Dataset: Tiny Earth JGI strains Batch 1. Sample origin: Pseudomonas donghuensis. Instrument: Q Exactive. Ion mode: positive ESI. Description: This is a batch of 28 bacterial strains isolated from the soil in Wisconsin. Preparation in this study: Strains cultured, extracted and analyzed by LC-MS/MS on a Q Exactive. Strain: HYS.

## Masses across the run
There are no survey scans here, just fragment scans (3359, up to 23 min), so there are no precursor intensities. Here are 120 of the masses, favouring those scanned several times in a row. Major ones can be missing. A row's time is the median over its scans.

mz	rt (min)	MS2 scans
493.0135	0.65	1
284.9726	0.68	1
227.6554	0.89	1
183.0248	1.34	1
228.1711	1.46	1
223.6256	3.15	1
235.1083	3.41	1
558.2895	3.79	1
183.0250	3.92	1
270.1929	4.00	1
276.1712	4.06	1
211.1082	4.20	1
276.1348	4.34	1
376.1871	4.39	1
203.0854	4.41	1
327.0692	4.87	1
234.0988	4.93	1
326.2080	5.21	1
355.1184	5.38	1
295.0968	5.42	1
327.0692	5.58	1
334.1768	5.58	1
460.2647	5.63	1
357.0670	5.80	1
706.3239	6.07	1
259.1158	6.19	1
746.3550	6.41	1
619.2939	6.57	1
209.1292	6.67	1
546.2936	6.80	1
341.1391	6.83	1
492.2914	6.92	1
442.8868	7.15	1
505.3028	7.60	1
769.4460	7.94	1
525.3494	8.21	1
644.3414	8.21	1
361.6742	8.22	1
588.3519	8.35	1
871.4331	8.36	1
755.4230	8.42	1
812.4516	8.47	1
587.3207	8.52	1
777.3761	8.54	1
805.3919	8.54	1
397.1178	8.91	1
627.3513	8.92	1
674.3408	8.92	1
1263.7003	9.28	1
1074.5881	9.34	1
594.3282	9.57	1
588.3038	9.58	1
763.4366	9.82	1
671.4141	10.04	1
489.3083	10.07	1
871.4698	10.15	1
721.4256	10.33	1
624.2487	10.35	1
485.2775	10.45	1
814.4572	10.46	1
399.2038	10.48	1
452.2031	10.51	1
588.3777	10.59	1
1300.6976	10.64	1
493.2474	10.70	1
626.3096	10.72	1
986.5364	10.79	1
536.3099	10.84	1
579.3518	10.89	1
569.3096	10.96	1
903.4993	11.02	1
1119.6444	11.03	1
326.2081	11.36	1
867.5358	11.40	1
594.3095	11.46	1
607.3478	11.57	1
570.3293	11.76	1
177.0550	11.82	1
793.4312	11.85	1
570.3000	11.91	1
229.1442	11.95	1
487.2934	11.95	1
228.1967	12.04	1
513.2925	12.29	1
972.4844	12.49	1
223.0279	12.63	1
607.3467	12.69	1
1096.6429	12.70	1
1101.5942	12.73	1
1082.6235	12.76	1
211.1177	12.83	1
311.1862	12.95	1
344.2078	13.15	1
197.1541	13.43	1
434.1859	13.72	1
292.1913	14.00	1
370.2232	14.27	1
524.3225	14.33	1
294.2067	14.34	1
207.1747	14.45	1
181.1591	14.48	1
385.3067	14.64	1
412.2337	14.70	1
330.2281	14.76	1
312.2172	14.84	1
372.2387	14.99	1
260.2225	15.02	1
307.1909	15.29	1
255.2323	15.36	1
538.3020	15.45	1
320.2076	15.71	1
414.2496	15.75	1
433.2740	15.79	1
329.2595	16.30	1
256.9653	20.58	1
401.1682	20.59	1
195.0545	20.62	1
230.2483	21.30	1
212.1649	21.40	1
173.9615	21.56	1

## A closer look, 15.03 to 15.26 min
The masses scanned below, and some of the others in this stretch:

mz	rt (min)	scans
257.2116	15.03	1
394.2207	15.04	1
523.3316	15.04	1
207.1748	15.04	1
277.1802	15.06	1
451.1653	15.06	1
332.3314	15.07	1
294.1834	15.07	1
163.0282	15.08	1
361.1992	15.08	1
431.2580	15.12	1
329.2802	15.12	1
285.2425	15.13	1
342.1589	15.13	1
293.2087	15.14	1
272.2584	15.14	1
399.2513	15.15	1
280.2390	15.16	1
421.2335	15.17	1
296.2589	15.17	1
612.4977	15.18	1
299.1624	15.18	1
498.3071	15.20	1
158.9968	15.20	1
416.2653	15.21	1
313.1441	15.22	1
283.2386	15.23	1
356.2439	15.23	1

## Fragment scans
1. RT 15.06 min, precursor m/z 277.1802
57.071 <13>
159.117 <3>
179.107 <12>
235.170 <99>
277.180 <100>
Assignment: Tentatively (2,6-ditert-butyl-4-formylphenyl) acetate, CC(=O)Oc1c(C(C)(C)C)cc(C=O)cc1C(C)(C)C or a related isomer (C17H24O3, [M+H]+). Confidence 0.51.
Possible structures for C17H24O3 [M+H]+ (probability):
  (2,6-ditert-butyl-4-formylphenyl) acetate, CC(=O)Oc1c(C(C)(C)C)cc(C=O)cc1C(C)(C)C (0.35)
  (2,4-ditert-butyl-6-formylphenyl) acetate, CC(=O)Oc1c(C=O)cc(C(C)(C)C)cc1C(C)(C)C (0.05)
  (3,6-ditert-butyl-2-formylphenyl) acetate, CC(=O)Oc1c(C(C)(C)C)ccc(C(C)(C)C)c1C=O (0.03)
  CC(=O)OC=C1C=C(C(C)(C)C)C(=O)C(C(C)(C)C)=C1 (0.03)
  none of these (0.54)
Assigned peaks:
  57.071: C4H9+
  179.107: C11H15O2+
  235.170: C15H23O2+
  277.180: precursor

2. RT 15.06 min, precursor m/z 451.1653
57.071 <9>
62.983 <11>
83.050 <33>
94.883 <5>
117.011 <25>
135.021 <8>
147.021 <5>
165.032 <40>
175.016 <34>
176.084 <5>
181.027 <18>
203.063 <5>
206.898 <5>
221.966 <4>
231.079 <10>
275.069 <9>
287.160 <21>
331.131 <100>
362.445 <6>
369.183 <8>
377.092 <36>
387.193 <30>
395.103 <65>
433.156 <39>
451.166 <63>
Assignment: Losses from the precursor: H2O to 433.156, C4H8 to 395.103. Candidate ion formulas, none certain: C19H33O8P2+ 0.80; C24H29NaO5P+ 0.15. If right, neutral C19H32O8P2, [M+H]+. Under C19H33O8P2+: fragments: 433.156 C19H31O7P2+, 395.103 C15H25O8P2+, 377.092 C15H23O7P2+, 369.183 C19H30O5P+, 231.079 C10H16O4P+, 181.027 C5H10O5P+, 175.016 C6H8O4P+, 165.032 C5H10O4P+, 147.021 C5H8O3P+, 135.021 C4H8O3P+, 83.050 C5H7O+, 57.071 C4H9+. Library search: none.

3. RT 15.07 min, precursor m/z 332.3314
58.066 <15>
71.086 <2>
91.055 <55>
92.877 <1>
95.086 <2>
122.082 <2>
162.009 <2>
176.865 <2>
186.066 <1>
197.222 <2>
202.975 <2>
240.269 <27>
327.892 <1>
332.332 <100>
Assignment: [M]+ of C23H42N: Benzyl-dimethyl-tetradecylammonium, CCCCCCCCCCCCCC[N+](C)(C)Cc1ccccc1, or an isomer much like it. Confidence 0.95.
Assigned peaks:
  58.066: C3H8N+
  91.055: C7H7+
  240.269: C16H34N+
  332.332: precursor

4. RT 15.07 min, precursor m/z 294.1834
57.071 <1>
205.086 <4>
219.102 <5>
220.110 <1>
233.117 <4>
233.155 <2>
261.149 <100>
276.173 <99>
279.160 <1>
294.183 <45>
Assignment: Losses from the precursor: H2O to 276.173. Candidate ion formulas, none certain: C18H25NNaO+ 0.09. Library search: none.

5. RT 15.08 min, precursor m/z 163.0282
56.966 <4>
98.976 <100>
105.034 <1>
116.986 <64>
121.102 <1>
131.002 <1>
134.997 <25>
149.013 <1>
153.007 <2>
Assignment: Likely inorganic or metal-containing ion. Confidence 0.80.

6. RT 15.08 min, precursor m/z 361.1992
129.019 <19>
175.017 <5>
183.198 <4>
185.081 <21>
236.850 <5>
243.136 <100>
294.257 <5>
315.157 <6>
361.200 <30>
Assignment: Best ion formula, uncertain: C19H30NaO5+. Another ion of the same compound would help confirm this. Confidence 0.84.
Assigned peaks:
  129.019: C5H5O4+
  185.081: C9H13O4+
  243.136: C14H20NaO2+
  315.157: C17H24NaO4+
  361.200: precursor

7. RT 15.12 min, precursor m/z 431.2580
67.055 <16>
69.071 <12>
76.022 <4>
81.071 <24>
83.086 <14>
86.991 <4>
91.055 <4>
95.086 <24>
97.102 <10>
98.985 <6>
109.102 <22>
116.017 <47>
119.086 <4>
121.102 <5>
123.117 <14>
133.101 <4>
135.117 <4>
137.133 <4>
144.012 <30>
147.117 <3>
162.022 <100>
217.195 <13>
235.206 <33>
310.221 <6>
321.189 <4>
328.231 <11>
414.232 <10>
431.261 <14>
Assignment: C21H39N2O5S+; most likely C21H38N2O5S as [M+H]+. No structure assigned. Confidence 0.71.
Assigned peaks:
  67.055: C5H7+
  69.071: C5H9+
  76.022: C2H6NS+
  81.071: C6H9+
  83.086: C6H11+
  86.991: C3H3OS+
  95.086: C7H11+
  97.102: C7H13+
  109.102: C8H13+
  116.017: C4H6NOS+
  119.086: C9H11+
  121.102: C9H13+
  123.117: C9H15+
  133.101: C10H13+
  137.133: C10H17+
  144.012: C5H6NO2S+
  162.022: C5H8NO3S+
  217.195: C16H25+
  235.206: C16H27O+
  310.221: C18H32NOS+
  328.231: C18H34NO2S+
  414.232: C21H36NO5S+
  431.261: precursor

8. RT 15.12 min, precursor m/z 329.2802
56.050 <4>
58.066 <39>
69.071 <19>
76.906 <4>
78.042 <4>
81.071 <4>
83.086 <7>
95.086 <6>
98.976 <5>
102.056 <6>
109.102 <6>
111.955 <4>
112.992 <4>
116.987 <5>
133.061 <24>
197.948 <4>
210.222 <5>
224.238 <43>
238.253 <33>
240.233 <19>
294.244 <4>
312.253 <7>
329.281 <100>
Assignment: Best ion formula, uncertain: C18H37N2O3+. Confidence 0.61.
Assigned peaks:
  56.050: C3H6N+
  58.066: C3H8N+
  69.071: C5H9+
  81.071: C6H9+
  83.086: C6H11+
  95.086: C7H11+
  102.056: C4H8NO2+
  109.102: C8H13+
  133.061: C4H9N2O3+
  210.222: C14H28N+
  224.238: C15H30N+
  238.253: C16H32N+
  240.233: C15H30NO+
  294.244: C18H32NO2+
  329.281: precursor

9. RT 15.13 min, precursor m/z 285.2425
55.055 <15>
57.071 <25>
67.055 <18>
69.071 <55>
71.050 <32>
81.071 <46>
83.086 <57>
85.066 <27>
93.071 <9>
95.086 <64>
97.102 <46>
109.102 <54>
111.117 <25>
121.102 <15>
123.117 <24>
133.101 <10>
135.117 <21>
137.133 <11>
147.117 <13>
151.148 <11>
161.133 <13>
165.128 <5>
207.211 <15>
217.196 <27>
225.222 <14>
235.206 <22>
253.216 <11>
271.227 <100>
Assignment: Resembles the [M+H]+ spectrum of Methyl 12-hydroxyoctadecanoate (CCCCCCC(O)CCCCCCCCCCC(=O)OC, m/z 315.2894); the precursor differs by -C2H6. Ion C17H33O3+, neutral C17H32O3. The formula is firmer than the structure.
Assigned peaks:
  55.055: C4H7+
  57.071: C4H9+
  67.055: C5H7+
  69.071: C5H9+
  71.050: C4H7O+
  81.071: C6H9+
  83.086: C6H11+
  85.066: C5H9O+
  93.071: C7H9+
  95.086: C7H11+
  97.102: C7H13+
  109.102: C8H13+
  111.117: C8H15+
  121.102: C9H13+
  123.117: C9H15+
  133.101: C10H13+
  135.117: C10H15+
  137.133: C10H17+
  147.117: C11H15+
  151.148: C11H19+
  217.196: C16H25+
  235.206: C16H27O+

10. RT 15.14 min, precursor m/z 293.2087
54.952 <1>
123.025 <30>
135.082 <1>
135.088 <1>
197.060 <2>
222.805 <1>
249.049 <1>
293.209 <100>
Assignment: Best ion formula, uncertain: C16H30NaO3+. Another ion of the same compound would help confirm this.

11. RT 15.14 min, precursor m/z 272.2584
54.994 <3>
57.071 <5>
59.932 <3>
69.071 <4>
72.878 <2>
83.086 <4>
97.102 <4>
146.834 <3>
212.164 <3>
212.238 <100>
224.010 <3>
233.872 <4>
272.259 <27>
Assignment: C16H34NO2+; most likely C16H33NO2 as [M+H]+. No structure assigned. Confidence 0.92. Likely class: Carboxylic acids and derivatives.
Assigned peaks:
  57.071: C4H9+
  69.071: C5H9+
  212.238: C14H30N+
  272.259: precursor

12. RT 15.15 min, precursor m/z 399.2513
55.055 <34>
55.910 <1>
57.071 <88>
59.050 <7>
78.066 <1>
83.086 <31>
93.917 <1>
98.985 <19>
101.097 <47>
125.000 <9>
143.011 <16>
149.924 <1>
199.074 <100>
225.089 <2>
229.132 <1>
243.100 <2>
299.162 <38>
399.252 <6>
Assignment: C18H39O7P, seen as [M+H]+; assigned to Tri(butoxyethyl)phosphate, CCCCOCCOP(=O)(OCCOCCCC)OCCOCCCC. Confidence 0.97.
Possible structures for C18H39O7P [M+H]+ (probability):
  Tri(butoxyethyl)phosphate, CCCCOCCOP(=O)(OCCOCCCC)OCCOCCCC (0.97)
  none of these (0.03)
Assigned peaks:
  55.055: C4H7+
  57.071: C4H9+
  59.050: C3H7O+
  83.086: C6H11+
  98.985: H4O4P+
  101.097: C6H13O+
  125.000: C2H6O4P+
  143.011: C2H8O5P+
  199.074: C6H16O5P+
  299.162: C12H28O6P+
  399.252: precursor

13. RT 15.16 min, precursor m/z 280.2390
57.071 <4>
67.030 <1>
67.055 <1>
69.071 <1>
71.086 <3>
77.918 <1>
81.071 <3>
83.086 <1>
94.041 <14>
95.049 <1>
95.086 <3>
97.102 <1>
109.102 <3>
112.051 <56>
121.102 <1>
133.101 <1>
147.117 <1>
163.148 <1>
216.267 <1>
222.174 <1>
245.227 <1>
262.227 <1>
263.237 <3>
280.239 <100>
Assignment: C16H30N3O+; most likely C16H29N3O as [M+H]+. No structure assigned. Confidence 0.94.
Assigned peaks:
  57.071: C4H9+
  71.086: C5H11+
  81.071: C6H9+
  94.041: C4H4N3+
  95.086: C7H11+
  109.102: C8H13+
  112.051: C4H6N3O+
  280.239: precursor

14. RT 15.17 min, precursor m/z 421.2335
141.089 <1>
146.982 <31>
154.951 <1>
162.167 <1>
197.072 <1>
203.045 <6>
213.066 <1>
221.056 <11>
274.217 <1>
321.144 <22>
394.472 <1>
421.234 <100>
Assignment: Elutes with scan 12, and together they fit one molecule, C18H39O7P, as [M+H]+ there and [M+Na]+ here. The ion is then C18H39NaO7P+.
Possible structures for C18H39O7P [M+Na]+ (probability):
  Tri(butoxyethyl)phosphate, CCCCOCCOP(=O)(OCCOCCCC)OCCOCCCC (0.17)
  none of these (0.83)
Assigned peaks:
  146.982: C2H5NaO4P+
  203.045: C6H13NaO4P+
  221.056: C6H15NaO5P+
  321.144: C12H27NaO6P+
  421.234: precursor

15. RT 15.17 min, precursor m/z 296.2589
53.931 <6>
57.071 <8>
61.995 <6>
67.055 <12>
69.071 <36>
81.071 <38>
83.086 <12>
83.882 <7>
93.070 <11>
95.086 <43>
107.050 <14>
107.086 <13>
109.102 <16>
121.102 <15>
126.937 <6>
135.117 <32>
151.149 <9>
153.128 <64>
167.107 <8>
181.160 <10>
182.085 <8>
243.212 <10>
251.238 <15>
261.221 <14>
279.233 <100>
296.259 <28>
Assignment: The ion is C18H34NO2+. A better scan would help confirm this. Confidence 0.98.
Assigned peaks:
  57.071: C4H9+
  67.055: C5H7+
  69.071: C5H9+
  81.071: C6H9+
  83.086: C6H11+
  93.070: C7H9+
  95.086: C7H11+
  107.050: C7H7O+
  107.086: C8H11+
  109.102: C8H13+
  121.102: C9H13+
  135.117: C10H15+
  151.149: C11H19+
  153.128: C10H17O+
  167.107: C10H15O2+
  181.160: C12H21O+
  243.212: C18H27+
  251.238: C17H31O+
  261.221: C18H29O+
  279.233: C18H31O2+
  296.259: precursor

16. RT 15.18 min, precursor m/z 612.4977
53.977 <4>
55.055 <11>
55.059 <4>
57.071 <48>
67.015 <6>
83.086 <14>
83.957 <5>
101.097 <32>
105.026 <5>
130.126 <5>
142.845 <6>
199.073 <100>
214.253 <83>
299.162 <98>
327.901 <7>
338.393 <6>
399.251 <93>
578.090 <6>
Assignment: By mass alone: 101.097 C6H13O+. Candidate ion formulas, none certain: C32H71NO7P+ 0.17. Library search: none.

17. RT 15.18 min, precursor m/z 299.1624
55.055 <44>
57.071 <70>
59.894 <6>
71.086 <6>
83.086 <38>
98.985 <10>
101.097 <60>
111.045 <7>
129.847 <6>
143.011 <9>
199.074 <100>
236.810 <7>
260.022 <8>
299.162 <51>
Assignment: Level 2: Bis(2-butoxyethyl) hydrogen phosphate | C12H27O6P | [M+H]+ | O(CCCC)CCOP(=O)(O)OCCOCCCC No standard was run, so an isomer is possible.
Assigned peaks:
  55.055: C4H7+
  57.071: C4H9+
  83.086: C6H11+
  98.985: H4O4P+
  101.097: C6H13O+
  143.011: C2H8O5P+
  199.074: C6H16O5P+
  299.162: precursor

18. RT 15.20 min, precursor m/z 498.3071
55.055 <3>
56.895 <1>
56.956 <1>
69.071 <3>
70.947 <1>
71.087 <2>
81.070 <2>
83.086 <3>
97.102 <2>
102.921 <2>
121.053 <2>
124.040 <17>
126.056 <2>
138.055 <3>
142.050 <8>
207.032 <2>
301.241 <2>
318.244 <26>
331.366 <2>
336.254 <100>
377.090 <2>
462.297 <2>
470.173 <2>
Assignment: C26H44NO8+; most likely C26H43NO8 as [M+H]+. No structure assigned. Confidence 0.71.
Assigned peaks:
  124.040: C6H6NO2+
  142.050: C6H8NO3+
  318.244: C20H32NO2+
  336.254: C20H34NO3+

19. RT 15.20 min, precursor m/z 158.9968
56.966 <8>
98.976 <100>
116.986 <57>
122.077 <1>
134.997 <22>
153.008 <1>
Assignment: Likely inorganic or metal-containing ion. Confidence 0.80.

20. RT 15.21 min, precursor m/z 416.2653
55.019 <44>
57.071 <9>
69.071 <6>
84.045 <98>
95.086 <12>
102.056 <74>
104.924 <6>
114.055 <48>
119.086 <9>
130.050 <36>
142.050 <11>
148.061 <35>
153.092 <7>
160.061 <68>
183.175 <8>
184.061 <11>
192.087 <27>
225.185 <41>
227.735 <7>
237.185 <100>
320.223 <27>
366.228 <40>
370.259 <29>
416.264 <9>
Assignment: The ion is C21H38NO7+. Confidence 1.00.
Assigned peaks:
  55.019: C3H3O+
  57.071: C4H9+
  69.071: C5H9+
  84.045: C4H6NO+
  95.086: C7H11+
  102.056: C4H8NO2+
  114.055: C5H8NO2+
  119.086: C9H11+
  130.050: C5H8NO3+
  142.050: C6H8NO3+
  148.061: C5H10NO4+
  153.092: C9H13O2+
  160.061: C6H10NO4+
  183.175: C12H23O+
  184.061: C8H10NO4+
  192.087: C7H14NO5+
  225.185: C14H25O2+
  237.185: C15H25O2+
  320.223: C19H30NO3+
  366.228: C20H32NO5+
  370.259: C20H36NO5+
  416.264: precursor

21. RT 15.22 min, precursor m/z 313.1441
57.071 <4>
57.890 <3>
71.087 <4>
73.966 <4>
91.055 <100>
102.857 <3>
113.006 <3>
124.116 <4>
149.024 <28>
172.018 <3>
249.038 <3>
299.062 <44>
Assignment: C19H21O4+; most likely C19H20O4 as [M+H]+. No structure assigned. A better scan would help confirm this. Confidence 0.84.
Possible structures for C19H20O4 [M+H]+ (probability):
  Benzyl butyl phthalate, CCCCOC(=O)c1ccccc1C(=O)OCc1ccccc1 (0.18)
  none of these (0.82)
Assigned peaks:
  91.055: C7H7+
  149.024: C8H5O3+

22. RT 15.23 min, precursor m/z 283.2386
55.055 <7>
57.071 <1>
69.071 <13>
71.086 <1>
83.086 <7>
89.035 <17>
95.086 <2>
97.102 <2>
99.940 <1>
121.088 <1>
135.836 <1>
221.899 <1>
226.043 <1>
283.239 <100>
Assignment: C16H31N2O2+; most likely C16H30N2O2 as [M+H]+. No structure assigned. Confidence 0.88.
Assigned peaks:
  55.055: C4H7+
  57.071: C4H9+
  69.071: C5H9+
  71.086: C5H11+
  83.086: C6H11+
  89.035: C2H5N2O2+
  95.086: C7H11+
  97.102: C7H13+
  283.239: precursor

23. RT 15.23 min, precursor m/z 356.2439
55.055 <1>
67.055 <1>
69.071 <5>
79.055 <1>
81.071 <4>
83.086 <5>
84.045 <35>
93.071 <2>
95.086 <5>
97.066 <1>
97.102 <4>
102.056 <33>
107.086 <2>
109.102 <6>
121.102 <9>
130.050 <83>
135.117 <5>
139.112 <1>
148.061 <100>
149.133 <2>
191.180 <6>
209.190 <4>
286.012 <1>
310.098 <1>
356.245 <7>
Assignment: A weak lead: FA 14:1 amide of glutamic acid, C19H33NO5, [M+H]+. Confidence 0.68.
Assigned peaks:
  69.071: C5H9+
  83.086: C6H11+
  84.045: C4H6NO+
  95.086: C7H11+
  102.056: C4H8NO2+
  109.102: C8H13+
  121.102: C9H13+
  130.050: C5H8NO3+
  135.117: C10H15+
  148.061: C5H10NO4+
  191.180: C14H23+
  356.245: precursor

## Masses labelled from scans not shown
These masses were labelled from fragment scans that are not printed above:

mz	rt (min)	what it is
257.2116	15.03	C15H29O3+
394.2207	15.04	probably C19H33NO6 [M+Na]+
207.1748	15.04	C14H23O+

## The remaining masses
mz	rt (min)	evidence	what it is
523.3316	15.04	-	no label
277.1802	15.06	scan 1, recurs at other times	tentatively (2,6-ditert-butyl-4-formylphenyl) acetate or an isomer, C17H24O3 [M+H]+, usually a lab contaminant (perhaps background, or a peak's tail)
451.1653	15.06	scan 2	no label
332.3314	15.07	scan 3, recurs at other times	Benzyl-dimethyl-tetradecylammonium or an isomer, C23H42N [M]+, usually a lab contaminant (perhaps background, or a peak's tail)
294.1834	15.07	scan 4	no label
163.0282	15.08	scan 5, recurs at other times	probably an inorganic or metal-containing ion (perhaps background, or a peak's tail)
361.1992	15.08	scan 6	tentatively C19H30NaO5+
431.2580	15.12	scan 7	probably C21H38N2O5S [M+H]+
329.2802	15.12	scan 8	tentatively C18H37N2O3+
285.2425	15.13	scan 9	probably C17H32O3 [M+H]+
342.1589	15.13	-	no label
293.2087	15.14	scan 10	tentatively C16H30NaO3+
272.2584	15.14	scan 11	probably C16H33NO2 [M+H]+
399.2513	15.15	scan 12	Tri(butoxyethyl)phosphate, C18H39O7P [M+H]+, usually a lab contaminant
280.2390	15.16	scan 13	probably C16H29N3O [M+H]+
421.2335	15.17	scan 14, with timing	probably [M+Na]+ of the molecule that gives 399.2513 (Tri(butoxyethyl)phosphate), usually a lab contaminant
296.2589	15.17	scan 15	probably C18H34NO2+
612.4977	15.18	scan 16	no label
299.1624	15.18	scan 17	putatively Bis(2-butoxyethyl) hydrogen phosphate, C12H27O6P [M+H]+, usually a lab contaminant
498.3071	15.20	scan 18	probably C26H43NO8 [M+H]+
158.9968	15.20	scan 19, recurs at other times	probably an inorganic or metal-containing ion (perhaps background, or a peak's tail)
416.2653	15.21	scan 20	C21H38NO7+
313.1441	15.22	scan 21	probably C19H20O4 [M+H]+
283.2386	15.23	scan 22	probably C16H30N2O2 [M+H]+
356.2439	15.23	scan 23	tentatively FA 14:1 amide of glutamic acid, C19H33NO5 [M+H]+

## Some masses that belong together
- At 15.15 min, 2 masses probably come from one molecule, Tri(butoxyethyl)phosphate (C18H39O7P), usually a lab contaminant: 399.2513 [M+H]+ and 421.2335 [M+Na]+.